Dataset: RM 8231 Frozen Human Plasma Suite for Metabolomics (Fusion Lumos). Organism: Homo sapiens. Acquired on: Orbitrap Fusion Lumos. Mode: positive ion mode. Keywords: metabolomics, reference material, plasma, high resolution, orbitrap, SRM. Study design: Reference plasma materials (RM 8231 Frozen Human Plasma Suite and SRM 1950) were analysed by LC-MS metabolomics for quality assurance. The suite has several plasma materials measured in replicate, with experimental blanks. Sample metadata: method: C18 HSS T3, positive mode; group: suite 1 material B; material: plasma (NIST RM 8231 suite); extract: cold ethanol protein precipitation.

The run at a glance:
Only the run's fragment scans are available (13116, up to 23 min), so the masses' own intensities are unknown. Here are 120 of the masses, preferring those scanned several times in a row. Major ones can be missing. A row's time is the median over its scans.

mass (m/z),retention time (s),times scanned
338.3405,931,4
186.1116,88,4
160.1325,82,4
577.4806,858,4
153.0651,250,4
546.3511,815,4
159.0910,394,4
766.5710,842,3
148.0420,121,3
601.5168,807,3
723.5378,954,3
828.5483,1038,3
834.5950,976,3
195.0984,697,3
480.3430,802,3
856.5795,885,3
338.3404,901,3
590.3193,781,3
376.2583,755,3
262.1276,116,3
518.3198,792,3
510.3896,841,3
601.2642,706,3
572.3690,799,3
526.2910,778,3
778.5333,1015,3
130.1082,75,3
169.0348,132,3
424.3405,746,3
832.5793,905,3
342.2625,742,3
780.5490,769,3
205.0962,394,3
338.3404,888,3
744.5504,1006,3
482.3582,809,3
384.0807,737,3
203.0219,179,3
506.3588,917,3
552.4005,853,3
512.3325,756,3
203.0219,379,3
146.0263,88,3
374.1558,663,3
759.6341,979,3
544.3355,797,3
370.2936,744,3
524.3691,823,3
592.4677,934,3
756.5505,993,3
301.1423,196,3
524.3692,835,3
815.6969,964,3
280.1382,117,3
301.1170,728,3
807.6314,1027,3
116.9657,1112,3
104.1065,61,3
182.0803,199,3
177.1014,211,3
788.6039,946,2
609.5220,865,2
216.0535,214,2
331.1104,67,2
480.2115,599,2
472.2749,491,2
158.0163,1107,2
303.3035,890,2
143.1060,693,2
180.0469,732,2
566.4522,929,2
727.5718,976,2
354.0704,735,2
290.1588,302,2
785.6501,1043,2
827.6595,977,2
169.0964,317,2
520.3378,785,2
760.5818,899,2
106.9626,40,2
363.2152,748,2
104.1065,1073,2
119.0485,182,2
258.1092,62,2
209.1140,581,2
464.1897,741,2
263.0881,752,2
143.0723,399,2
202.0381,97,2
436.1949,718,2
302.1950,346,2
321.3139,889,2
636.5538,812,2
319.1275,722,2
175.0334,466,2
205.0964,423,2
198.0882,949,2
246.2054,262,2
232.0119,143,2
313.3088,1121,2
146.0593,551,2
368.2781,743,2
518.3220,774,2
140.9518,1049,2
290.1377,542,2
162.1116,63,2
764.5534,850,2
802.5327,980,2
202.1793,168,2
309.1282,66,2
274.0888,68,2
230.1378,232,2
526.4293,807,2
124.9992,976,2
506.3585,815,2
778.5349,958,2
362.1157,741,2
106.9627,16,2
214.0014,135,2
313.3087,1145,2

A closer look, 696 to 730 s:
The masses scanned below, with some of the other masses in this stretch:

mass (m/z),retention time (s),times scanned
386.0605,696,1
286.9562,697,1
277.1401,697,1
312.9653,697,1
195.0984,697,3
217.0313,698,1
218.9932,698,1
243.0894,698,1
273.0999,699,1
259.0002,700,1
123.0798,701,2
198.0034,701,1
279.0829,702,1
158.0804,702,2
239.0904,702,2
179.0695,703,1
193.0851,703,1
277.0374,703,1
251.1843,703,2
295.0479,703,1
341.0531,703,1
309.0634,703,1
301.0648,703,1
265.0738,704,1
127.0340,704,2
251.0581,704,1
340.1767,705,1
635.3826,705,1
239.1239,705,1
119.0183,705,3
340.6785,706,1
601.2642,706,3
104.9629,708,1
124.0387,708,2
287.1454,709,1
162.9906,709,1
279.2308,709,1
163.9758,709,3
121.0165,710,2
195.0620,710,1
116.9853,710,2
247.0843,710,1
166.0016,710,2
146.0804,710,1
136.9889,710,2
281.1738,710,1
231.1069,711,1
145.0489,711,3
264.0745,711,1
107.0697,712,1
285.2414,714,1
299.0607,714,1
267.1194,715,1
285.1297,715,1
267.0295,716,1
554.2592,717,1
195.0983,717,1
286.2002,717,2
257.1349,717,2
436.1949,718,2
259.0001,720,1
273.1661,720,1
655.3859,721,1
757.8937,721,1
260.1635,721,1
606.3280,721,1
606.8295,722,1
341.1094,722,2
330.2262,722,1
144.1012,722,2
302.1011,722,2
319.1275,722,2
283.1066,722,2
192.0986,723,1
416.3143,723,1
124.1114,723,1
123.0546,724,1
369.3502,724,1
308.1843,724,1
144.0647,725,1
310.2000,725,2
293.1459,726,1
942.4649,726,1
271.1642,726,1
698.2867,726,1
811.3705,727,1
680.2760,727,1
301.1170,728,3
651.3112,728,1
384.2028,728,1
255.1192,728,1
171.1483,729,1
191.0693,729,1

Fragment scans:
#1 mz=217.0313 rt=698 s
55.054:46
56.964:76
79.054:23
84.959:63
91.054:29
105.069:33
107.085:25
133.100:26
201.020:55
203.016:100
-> By mass alone: 91.054 C7H7+, 79.054 C6H7+. Often a marker: 91.054 (benzyl or tropylium); isomers are possible. No formula scored well. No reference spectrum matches.

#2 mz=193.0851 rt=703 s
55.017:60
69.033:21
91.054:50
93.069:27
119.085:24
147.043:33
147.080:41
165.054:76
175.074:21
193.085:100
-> Ion formula C11H13O3+; adduct and structure open. May be an in-source fragment.
Assigned peaks:
- 193.085 = precursor
- 175.074 = C11H11O2+ loss of H2O
- 165.054 = C9H9O3+ loss of C2H4
- 147.080 = C10H11O+ loss of CH2O2
- 147.043 = C9H7O2+ loss of C2H6O
- 119.085 = C9H11+ loss of C2H2O3
- 93.069 = C7H9+ loss of C4H4O3
- 91.054 = C7H7+ loss of C4H6O3
- 69.033 = C4H5O+ loss of C7H8O2
- 55.017 = C3H3O+ loss of C8H10O2

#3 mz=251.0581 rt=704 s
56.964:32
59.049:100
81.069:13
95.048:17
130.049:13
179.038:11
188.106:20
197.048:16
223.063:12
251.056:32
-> Neutral losses: CO to 223.063. By mass alone: 95.048 C6H7O+, 81.069 C6H9+, 59.049 C3H7O+. No formula scored well. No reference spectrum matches.

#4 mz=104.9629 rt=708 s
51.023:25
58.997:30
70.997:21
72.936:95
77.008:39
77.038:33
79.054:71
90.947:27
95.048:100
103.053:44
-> Neutral losses: CH4O to 72.936. No formula scored well. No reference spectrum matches.

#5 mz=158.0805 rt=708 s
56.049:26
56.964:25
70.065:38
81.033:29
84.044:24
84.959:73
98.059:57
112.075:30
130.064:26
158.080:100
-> Likely formula C7H11NO3 ([M+H]+, ion C7H12NO3+).
Assigned peaks:
- 158.080 = precursor
- 112.075 = C6H10NO+ loss of CH2O2
- 98.059 = C5H8NO+ loss of C2H4O2
- 84.044 = C4H6NO+ loss of C3H6O2
- 81.033 = C5H5O+ loss of C2H7NO2
- 70.065 = C4H8N+ loss of C3H4O3
- 56.049 = C3H6N+ loss of C4H6O3

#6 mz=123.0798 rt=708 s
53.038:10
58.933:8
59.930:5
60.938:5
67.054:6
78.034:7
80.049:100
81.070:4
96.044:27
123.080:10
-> Tentative composition C8H11O+. Another ion of the same compound would help confirm this. Some main peaks are unassigned, so the spectrum may be mixed.

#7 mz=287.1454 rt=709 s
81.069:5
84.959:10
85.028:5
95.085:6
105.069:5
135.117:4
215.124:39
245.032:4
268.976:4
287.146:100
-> Tentative composition C12H24NaO6+.
Candidates for C12H24O6 [M+Na]+, with the chance of each:
- 2-hexoxy-6-(hydroxymethyl)oxane-3,4,5-triol, CCCCCCOC1OC(CO)C(O)C(O)C1O (0.11)
- 2-methyl-6-[2-(2-methylpropoxy)ethoxy]oxane-3,4,5-triol, CC(C)COCCOC1OC(C)C(O)C(O)C1O (0.04)
- other (0.85)
Assigned peaks:
- 287.146 = precursor
- 215.124 = C9H20NaO4+ loss of C3H4O2
- 135.117 = C10H15+
- 105.069 = C8H9+
- 95.085 = C7H11+
- 85.028 = C4H5O2+
- 81.069 = C6H9+

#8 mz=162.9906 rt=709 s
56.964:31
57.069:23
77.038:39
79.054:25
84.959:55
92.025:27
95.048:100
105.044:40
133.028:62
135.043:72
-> Likely calcium adduct ion: CaC3H7O5+.

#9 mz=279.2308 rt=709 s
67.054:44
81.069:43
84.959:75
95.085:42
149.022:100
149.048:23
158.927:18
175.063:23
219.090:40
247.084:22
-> Tentative composition C18H31O2+. Some main peaks are unassigned, so the spectrum may be mixed.

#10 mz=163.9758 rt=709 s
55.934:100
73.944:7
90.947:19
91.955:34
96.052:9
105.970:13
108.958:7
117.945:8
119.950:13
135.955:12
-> Likely inorganic or metal-containing ion.

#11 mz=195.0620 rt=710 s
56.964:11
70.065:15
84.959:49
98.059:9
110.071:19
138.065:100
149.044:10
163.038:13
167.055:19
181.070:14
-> By mass alone: 138.065 C6H8N3O+. No formula scored well. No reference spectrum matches.

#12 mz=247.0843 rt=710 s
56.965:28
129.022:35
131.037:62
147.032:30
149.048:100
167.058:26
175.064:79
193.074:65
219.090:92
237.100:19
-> Likely calcium adduct ion: CaC9H19O5+.

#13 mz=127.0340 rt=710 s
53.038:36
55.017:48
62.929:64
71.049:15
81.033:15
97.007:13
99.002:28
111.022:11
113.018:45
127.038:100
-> Neutral losses: C2H4 to 99.002. By mass alone: 71.049 C4H7O+, 53.038 C4H5+. No formula scored well. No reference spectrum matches.

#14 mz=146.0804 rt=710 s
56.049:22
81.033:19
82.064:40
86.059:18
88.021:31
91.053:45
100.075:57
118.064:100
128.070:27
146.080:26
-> Tentative composition C6H12NO3+.

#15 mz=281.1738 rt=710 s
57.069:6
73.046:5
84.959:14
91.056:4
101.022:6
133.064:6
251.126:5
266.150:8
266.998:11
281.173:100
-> Tentative composition C16H25O4+.
Assigned peaks:
- 281.173 = precursor
- 266.150 = C15H22O4+•
- 251.126 = C14H19O4+ loss of C2H6
- 133.064 = C9H9O+ loss of C7H16O3
- 101.022 = C4H5O3+ loss of C12H20O
- 57.069 = C4H9+

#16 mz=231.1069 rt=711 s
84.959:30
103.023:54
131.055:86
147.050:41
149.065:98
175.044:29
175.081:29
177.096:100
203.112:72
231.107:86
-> Neutral losses: CO to 203.112, C4H8 to 175.044. No formula scored well. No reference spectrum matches.

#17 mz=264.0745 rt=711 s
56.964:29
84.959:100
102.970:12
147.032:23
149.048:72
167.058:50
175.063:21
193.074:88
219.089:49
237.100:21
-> Likely calcium adduct ion: CaC8H18NO6+.

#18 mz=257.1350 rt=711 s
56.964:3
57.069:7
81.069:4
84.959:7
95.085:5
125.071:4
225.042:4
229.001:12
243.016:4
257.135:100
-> By mass alone: 95.085 C7H11+, 81.069 C6H9+, 57.069 C4H9+. No formula scored well. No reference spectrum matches.

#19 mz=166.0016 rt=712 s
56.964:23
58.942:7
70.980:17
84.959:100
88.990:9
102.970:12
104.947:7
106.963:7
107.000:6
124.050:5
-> Likely inorganic or metal-containing ion.

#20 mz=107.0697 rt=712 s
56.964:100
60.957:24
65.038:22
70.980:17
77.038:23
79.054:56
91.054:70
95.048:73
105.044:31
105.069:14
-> Tentative composition C4H11O3+. The call may need more than this one scan. Some main peaks are unassigned, so the spectrum may be mixed.

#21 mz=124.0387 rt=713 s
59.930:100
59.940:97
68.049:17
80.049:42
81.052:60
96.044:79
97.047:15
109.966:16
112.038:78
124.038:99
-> Likely formula C6H5NO2 ([M+H]+, ion C6H6NO2+).

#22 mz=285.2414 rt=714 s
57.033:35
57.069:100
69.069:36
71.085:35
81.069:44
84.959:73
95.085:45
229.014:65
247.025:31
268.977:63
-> Ion formula C17H33O3+; adduct and structure open.
Assigned peaks:
- 95.085 = C7H11+ loss of C10H22O3
- 81.069 = C6H9+
- 71.085 = C5H11+
- 69.069 = C5H9+
- 57.069 = C4H9+
- 57.033 = C3H5O+

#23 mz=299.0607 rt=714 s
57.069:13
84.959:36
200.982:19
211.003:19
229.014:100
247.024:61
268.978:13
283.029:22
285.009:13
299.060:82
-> By mass alone: 57.069 C4H9+. No formula scored well. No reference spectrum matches.

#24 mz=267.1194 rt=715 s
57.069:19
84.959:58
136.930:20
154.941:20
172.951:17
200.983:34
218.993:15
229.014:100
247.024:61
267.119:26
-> Ion formula C12H20NaO5+; adduct and structure open. Another ion of the same compound would help confirm this. Some main peaks are unassigned, so the spectrum may be mixed.

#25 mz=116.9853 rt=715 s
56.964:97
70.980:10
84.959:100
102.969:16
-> Likely inorganic or metal-containing ion.

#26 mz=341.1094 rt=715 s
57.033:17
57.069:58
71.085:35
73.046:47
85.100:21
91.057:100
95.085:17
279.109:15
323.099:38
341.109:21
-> Likely formula C16H18N2O5 ([M+Na]+, ion C16H18N2NaO5+). Another ion of the same compound would help confirm this.
Assigned peaks:
- 341.109 = precursor
- 323.099 = C16H16N2NaO4+ loss of H2O
- 279.109 = C15H16N2NaO2+ loss of CH2O3
- 95.085 = C7H11+
- 85.100 = C6H13+
- 71.085 = C5H11+
- 57.069 = C4H9+
- 57.033 = C3H5O+

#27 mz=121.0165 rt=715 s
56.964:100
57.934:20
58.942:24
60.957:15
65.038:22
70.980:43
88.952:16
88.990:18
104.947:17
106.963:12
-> Likely inorganic or metal-containing ion.

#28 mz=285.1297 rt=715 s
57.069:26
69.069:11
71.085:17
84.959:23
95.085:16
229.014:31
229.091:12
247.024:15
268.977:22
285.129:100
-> By mass alone: 95.085 C7H11+, 71.085 C5H11+, 69.069 C5H9+, 57.069 C4H9+. No formula scored well. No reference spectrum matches.

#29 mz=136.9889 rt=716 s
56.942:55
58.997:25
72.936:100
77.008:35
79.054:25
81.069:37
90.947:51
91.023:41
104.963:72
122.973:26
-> Likely iron adduct ion: FeC2H9O3+.

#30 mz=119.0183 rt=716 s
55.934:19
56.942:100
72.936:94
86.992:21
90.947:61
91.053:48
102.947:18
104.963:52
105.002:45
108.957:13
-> Likely inorganic or metal-containing ion.

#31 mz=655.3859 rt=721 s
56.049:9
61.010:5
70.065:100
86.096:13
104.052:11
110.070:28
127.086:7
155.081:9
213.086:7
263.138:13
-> By mass alone: 155.081 C7H11N2O2+, 127.086 C6H11N2O+, 110.070 C5H8N3+, 86.096 C5H12N+, 70.065 C4H8N+, 56.049 C3H6N+. Often a marker: 110.070 (histidine immonium), 70.065 (proline immonium); isomers are possible. No formula scored well. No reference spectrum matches.

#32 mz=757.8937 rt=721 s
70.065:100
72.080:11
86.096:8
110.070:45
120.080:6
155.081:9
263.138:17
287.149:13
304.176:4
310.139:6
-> By mass alone: 155.081 C7H11N2O2+, 120.080 C8H10N+, 110.070 C5H8N3+, 86.096 C5H12N+, 72.080 C4H10N+, 70.065 C4H8N+. Often a marker: 110.070 (histidine immonium), 70.065 (proline immonium); isomers are possible. No formula scored well. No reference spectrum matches.

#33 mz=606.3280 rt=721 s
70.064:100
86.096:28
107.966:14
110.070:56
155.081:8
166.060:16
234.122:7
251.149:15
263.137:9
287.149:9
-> By mass alone: 155.081 C7H11N2O2+, 110.070 C5H8N3+, 86.096 C5H12N+, 70.064 C4H8N+. Often a marker: 110.070 (histidine immonium), 86.096 (leucine or isoleucine immonium), 70.064 (proline immonium); isomers are possible. No formula scored well. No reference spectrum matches.

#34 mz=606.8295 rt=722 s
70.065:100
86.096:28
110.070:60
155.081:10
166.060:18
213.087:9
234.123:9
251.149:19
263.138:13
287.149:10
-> By mass alone: 155.081 C7H11N2O2+, 110.070 C5H8N3+, 86.096 C5H12N+, 70.065 C4H8N+. Often a marker: 110.070 (histidine immonium), 86.096 (leucine or isoleucine immonium), 70.065 (proline immonium); isomers are possible. No formula scored well. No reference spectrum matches.

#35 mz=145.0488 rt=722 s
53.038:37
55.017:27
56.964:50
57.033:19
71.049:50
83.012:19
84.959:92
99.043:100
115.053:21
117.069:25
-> Ion formula C6H9O4+; adduct and structure open.
Assigned peaks:
- 99.043 = C5H7O2+ loss of CH2O2
- 83.012 = C4H3O2+ loss of C2H6O2
- 71.049 = C4H7O+ loss of C2H2O3
- 57.033 = C3H5O+ loss of C3H4O3
- 55.017 = C3H3O+ loss of C3H6O3
- 53.038 = C4H5+ loss of C2H4O4

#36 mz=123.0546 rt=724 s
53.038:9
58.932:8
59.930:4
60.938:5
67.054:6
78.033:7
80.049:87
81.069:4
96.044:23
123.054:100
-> Level 3: C6H6N2O | [M+H]+ | Nicotinamide or isomer | NC(=O)c1cccnc1.
Assigned peaks:
- 123.054 = precursor
- 96.044 = C5H6NO+ loss of HCN
- 80.049 = C5H6N+ loss of HNCO
- 78.033 = C5H4N+ loss of CH3NO
- 53.038 = C4H5+ loss of C2H2N2O

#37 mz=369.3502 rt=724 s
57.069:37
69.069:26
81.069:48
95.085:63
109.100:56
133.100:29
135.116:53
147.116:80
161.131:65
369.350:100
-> Ion formula C27H45+; adduct and structure open.
Assigned peaks:
- 369.350 = precursor
- 161.131 = C12H17+
- 147.116 = C11H15+
- 135.116 = C10H15+
- 133.100 = C10H13+
- 109.100 = C8H13+
- 95.085 = C7H11+
- 81.069 = C6H9+
- 69.069 = C5H9+
- 57.069 = C4H9+

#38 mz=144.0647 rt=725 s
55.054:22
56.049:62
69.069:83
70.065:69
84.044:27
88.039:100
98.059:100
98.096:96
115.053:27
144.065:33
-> Ion formula C6H10NO3+; adduct and structure open.
Assigned peaks:
- 144.065 = precursor
- 98.059 = C5H8NO+ loss of CH2O2
- 88.039 = C3H6NO2+ loss of C3H4O
- 84.044 = C4H6NO+ loss of C2H4O2
- 70.065 = C4H8N+ loss of C2H2O3
- 69.069 = C5H9+ loss of CHNO3
- 56.049 = C3H6N+ loss of C3H4O3
- 55.054 = C4H7+ loss of C2H3NO3

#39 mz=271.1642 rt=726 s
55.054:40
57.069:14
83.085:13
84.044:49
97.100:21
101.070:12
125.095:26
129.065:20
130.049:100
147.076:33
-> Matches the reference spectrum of FA 8:1 amide of glutamine: C13H22N2O4, ion [M+H]+.
Assigned peaks:
- 147.076 = C5H11N2O3+ loss of C8H12O
- 130.049 = C5H8NO3+ loss of C8H15NO
- 129.065 = C5H9N2O2+ loss of C8H14O2
- 125.095 = C8H13O+ loss of C5H10N2O3
- 101.070 = C4H9N2O+ loss of C9H14O3
- 97.100 = C7H13+ loss of C6H10N2O4
- 84.044 = C4H6NO+ loss of C9H17NO3
- 83.085 = C6H11+ loss of C7H12N2O4
- 55.054 = C4H7+

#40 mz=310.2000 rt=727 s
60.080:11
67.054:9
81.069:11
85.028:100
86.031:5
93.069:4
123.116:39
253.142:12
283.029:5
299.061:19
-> Ion formula C17H28NO4+; adduct and structure open. Class: Fatty Acyls.
Assigned peaks:
- 253.142 = C14H21O4+ loss of C3H7N
- 123.116 = C9H15+ loss of C8H13NO4
- 93.069 = C7H9+
- 85.028 = C4H5O2+
- 81.069 = C6H9+
- 67.054 = C5H7+
- 60.080 = C3H10N+

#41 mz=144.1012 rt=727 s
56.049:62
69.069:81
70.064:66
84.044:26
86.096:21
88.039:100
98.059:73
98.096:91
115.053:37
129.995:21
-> Ion formula C7H14NO2+; adduct and structure open.
Assigned peaks:
- 98.096 = C6H12N+ loss of CH2O2
- 98.059 = C5H8NO+ loss of C2H6O
- 88.039 = C3H6NO2+ loss of C4H8
- 86.096 = C5H12N+ loss of C2H2O2
- 84.044 = C4H6NO+ loss of C3H8O
- 70.064 = C4H8N+ loss of C3H6O2
- 69.069 = C5H9+ loss of C2H5NO2
- 56.049 = C3H6N+ loss of C4H8O2

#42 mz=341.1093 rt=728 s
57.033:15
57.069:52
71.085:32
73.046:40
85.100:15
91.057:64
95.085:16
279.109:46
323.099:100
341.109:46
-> Ion formula C16H18N2NaO5+; adduct and structure open. Another ion of the same compound would help confirm this.
Assigned peaks:
- 341.109 = precursor
- 323.099 = C16H16N2NaO4+ loss of H2O
- 279.109 = C15H16N2NaO2+ loss of CH2O3
- 95.085 = C7H11+
- 85.100 = C6H13+
- 71.085 = C5H11+
- 57.069 = C4H9+
- 57.033 = C3H5O+

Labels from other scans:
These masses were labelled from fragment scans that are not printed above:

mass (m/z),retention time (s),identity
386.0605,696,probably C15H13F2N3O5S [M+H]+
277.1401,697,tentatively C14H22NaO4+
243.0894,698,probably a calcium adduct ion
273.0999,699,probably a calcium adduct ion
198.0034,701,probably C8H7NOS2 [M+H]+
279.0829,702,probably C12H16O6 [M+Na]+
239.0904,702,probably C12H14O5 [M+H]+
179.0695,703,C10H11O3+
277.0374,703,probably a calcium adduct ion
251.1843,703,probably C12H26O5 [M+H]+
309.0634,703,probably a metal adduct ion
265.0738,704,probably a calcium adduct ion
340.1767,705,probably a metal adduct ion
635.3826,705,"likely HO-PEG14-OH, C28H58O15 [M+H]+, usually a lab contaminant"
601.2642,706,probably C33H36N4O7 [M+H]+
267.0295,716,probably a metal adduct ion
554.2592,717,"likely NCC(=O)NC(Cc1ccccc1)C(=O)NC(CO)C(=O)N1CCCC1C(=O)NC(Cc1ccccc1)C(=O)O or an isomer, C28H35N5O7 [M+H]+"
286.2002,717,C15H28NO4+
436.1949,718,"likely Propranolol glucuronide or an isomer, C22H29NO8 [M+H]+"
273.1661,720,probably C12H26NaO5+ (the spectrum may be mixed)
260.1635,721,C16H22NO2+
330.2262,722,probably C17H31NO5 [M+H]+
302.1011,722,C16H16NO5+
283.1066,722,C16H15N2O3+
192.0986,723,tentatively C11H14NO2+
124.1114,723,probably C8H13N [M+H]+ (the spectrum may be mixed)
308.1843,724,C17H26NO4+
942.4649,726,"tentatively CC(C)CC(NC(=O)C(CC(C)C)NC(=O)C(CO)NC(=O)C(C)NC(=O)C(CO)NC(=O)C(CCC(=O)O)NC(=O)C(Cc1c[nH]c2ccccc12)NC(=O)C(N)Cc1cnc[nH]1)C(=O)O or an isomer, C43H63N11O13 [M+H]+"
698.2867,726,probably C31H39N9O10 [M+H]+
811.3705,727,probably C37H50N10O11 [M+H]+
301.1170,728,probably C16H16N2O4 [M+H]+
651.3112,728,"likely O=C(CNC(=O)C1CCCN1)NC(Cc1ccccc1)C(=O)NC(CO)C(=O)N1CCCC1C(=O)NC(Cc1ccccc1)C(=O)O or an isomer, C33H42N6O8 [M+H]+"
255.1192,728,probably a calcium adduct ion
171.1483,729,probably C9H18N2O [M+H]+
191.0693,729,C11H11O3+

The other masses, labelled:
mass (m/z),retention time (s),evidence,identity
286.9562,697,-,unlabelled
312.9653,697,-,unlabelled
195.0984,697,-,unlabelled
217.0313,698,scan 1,unlabelled
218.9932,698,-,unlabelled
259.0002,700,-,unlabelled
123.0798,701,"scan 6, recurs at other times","tentatively C8H11O+ (the spectrum may be mixed) (perhaps background, or a peak's tail)"
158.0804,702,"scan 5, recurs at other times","probably C7H11NO3 [M+H]+ (perhaps background, or a peak's tail)"
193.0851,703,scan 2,C11H13O3+
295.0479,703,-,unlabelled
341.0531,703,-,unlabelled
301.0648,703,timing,probably [M+2Na-H]+ of the molecule that gives 279.0829 (C12H16O6)
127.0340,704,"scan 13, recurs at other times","unlabelled (perhaps background, or a peak's tail)"
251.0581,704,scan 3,unlabelled
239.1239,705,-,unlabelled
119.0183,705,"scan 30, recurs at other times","probably an inorganic or metal-containing ion (perhaps background, or a peak's tail)"
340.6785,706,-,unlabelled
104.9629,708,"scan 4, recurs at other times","unlabelled (perhaps background, or a peak's tail)"
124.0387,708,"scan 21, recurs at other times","probably C6H5NO2 [M+H]+ (perhaps background, or a peak's tail)"
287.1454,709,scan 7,tentatively C12H24NaO6+
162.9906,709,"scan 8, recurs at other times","probably a calcium adduct ion (perhaps background, or a peak's tail)"
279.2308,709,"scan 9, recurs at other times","tentatively C18H31O2+ (the spectrum may be mixed) (perhaps background, or a peak's tail)"
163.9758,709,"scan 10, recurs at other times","probably an inorganic or metal-containing ion (perhaps background, or a peak's tail)"
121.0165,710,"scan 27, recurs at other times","probably an inorganic or metal-containing ion (perhaps background, or a peak's tail)"
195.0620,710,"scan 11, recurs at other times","unlabelled (perhaps background, or a peak's tail)"
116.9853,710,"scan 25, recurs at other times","probably an inorganic or metal-containing ion (perhaps background, or a peak's tail)"
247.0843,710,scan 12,probably a calcium adduct ion
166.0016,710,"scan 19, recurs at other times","probably an inorganic or metal-containing ion (perhaps background, or a peak's tail)"
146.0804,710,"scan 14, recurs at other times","tentatively C6H12NO3+ (perhaps background, or a peak's tail)"
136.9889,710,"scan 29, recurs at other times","probably an iron adduct ion (perhaps background, or a peak's tail)"
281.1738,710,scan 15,tentatively C16H25O4+
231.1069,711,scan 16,unlabelled
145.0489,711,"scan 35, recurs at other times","C6H9O4+ (perhaps background, or a peak's tail)"
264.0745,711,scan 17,probably a calcium adduct ion
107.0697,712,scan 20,tentatively C4H11O3+ (the spectrum may be mixed)
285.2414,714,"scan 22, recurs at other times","C17H33O3+ (perhaps background, or a peak's tail)"
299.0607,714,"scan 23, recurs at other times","unlabelled (perhaps background, or a peak's tail)"
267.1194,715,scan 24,probably C12H20NaO5+ (the spectrum may be mixed)
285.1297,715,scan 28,unlabelled
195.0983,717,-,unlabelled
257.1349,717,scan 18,unlabelled
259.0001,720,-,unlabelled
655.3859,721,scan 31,unlabelled
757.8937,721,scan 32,unlabelled
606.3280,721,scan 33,unlabelled
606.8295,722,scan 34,unlabelled
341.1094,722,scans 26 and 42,probably C16H18N2O5 [M+Na]+
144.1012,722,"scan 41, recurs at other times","C7H14NO2+ (perhaps background, or a peak's tail)"
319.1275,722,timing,probably [M+H]+ of the molecule that gives 341.1094 (C16H18N2O5)
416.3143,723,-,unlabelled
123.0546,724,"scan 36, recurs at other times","tentatively Nicotinamide or an isomer, C6H6N2O [M+H]+ (perhaps background, or a peak's tail)"
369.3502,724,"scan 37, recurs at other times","C27H45+ (perhaps background, or a peak's tail)"
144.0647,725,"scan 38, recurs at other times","C6H10NO3+ (perhaps background, or a peak's tail)"
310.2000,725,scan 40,C17H28NO4+
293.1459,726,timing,probably [M+Na]+ of the molecule that gives 271.1642 (putatively FA 8:1 amide of glutamine)
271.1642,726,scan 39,"putatively FA 8:1 amide of glutamine, C13H22N2O4 [M+H]+"
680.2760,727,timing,probably [M+H-H2O]+ of the molecule that gives 698.2867 (C31H39N9O10)
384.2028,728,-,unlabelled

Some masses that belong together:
- At 702 s, 2 masses probably come from one molecule, C12H16O6: 279.0829 [M+Na]+ and 301.0648 [M+2Na-H]+.
- At 722 s, 2 masses probably come from one molecule, C16H18N2O5: 341.1094 [M+Na]+ and 319.1275 [M+H]+.
- At 726 s, 2 masses probably come from one molecule, putatively FA 8:1 amide of glutamine (C13H22N2O4): 271.1642 [M+H]+ and 293.1459 [M+Na]+.
- At 726 s, 2 masses probably come from one molecule, C31H39N9O10: 698.2867 [M+H]+ and 680.2760 [M+H-H2O]+.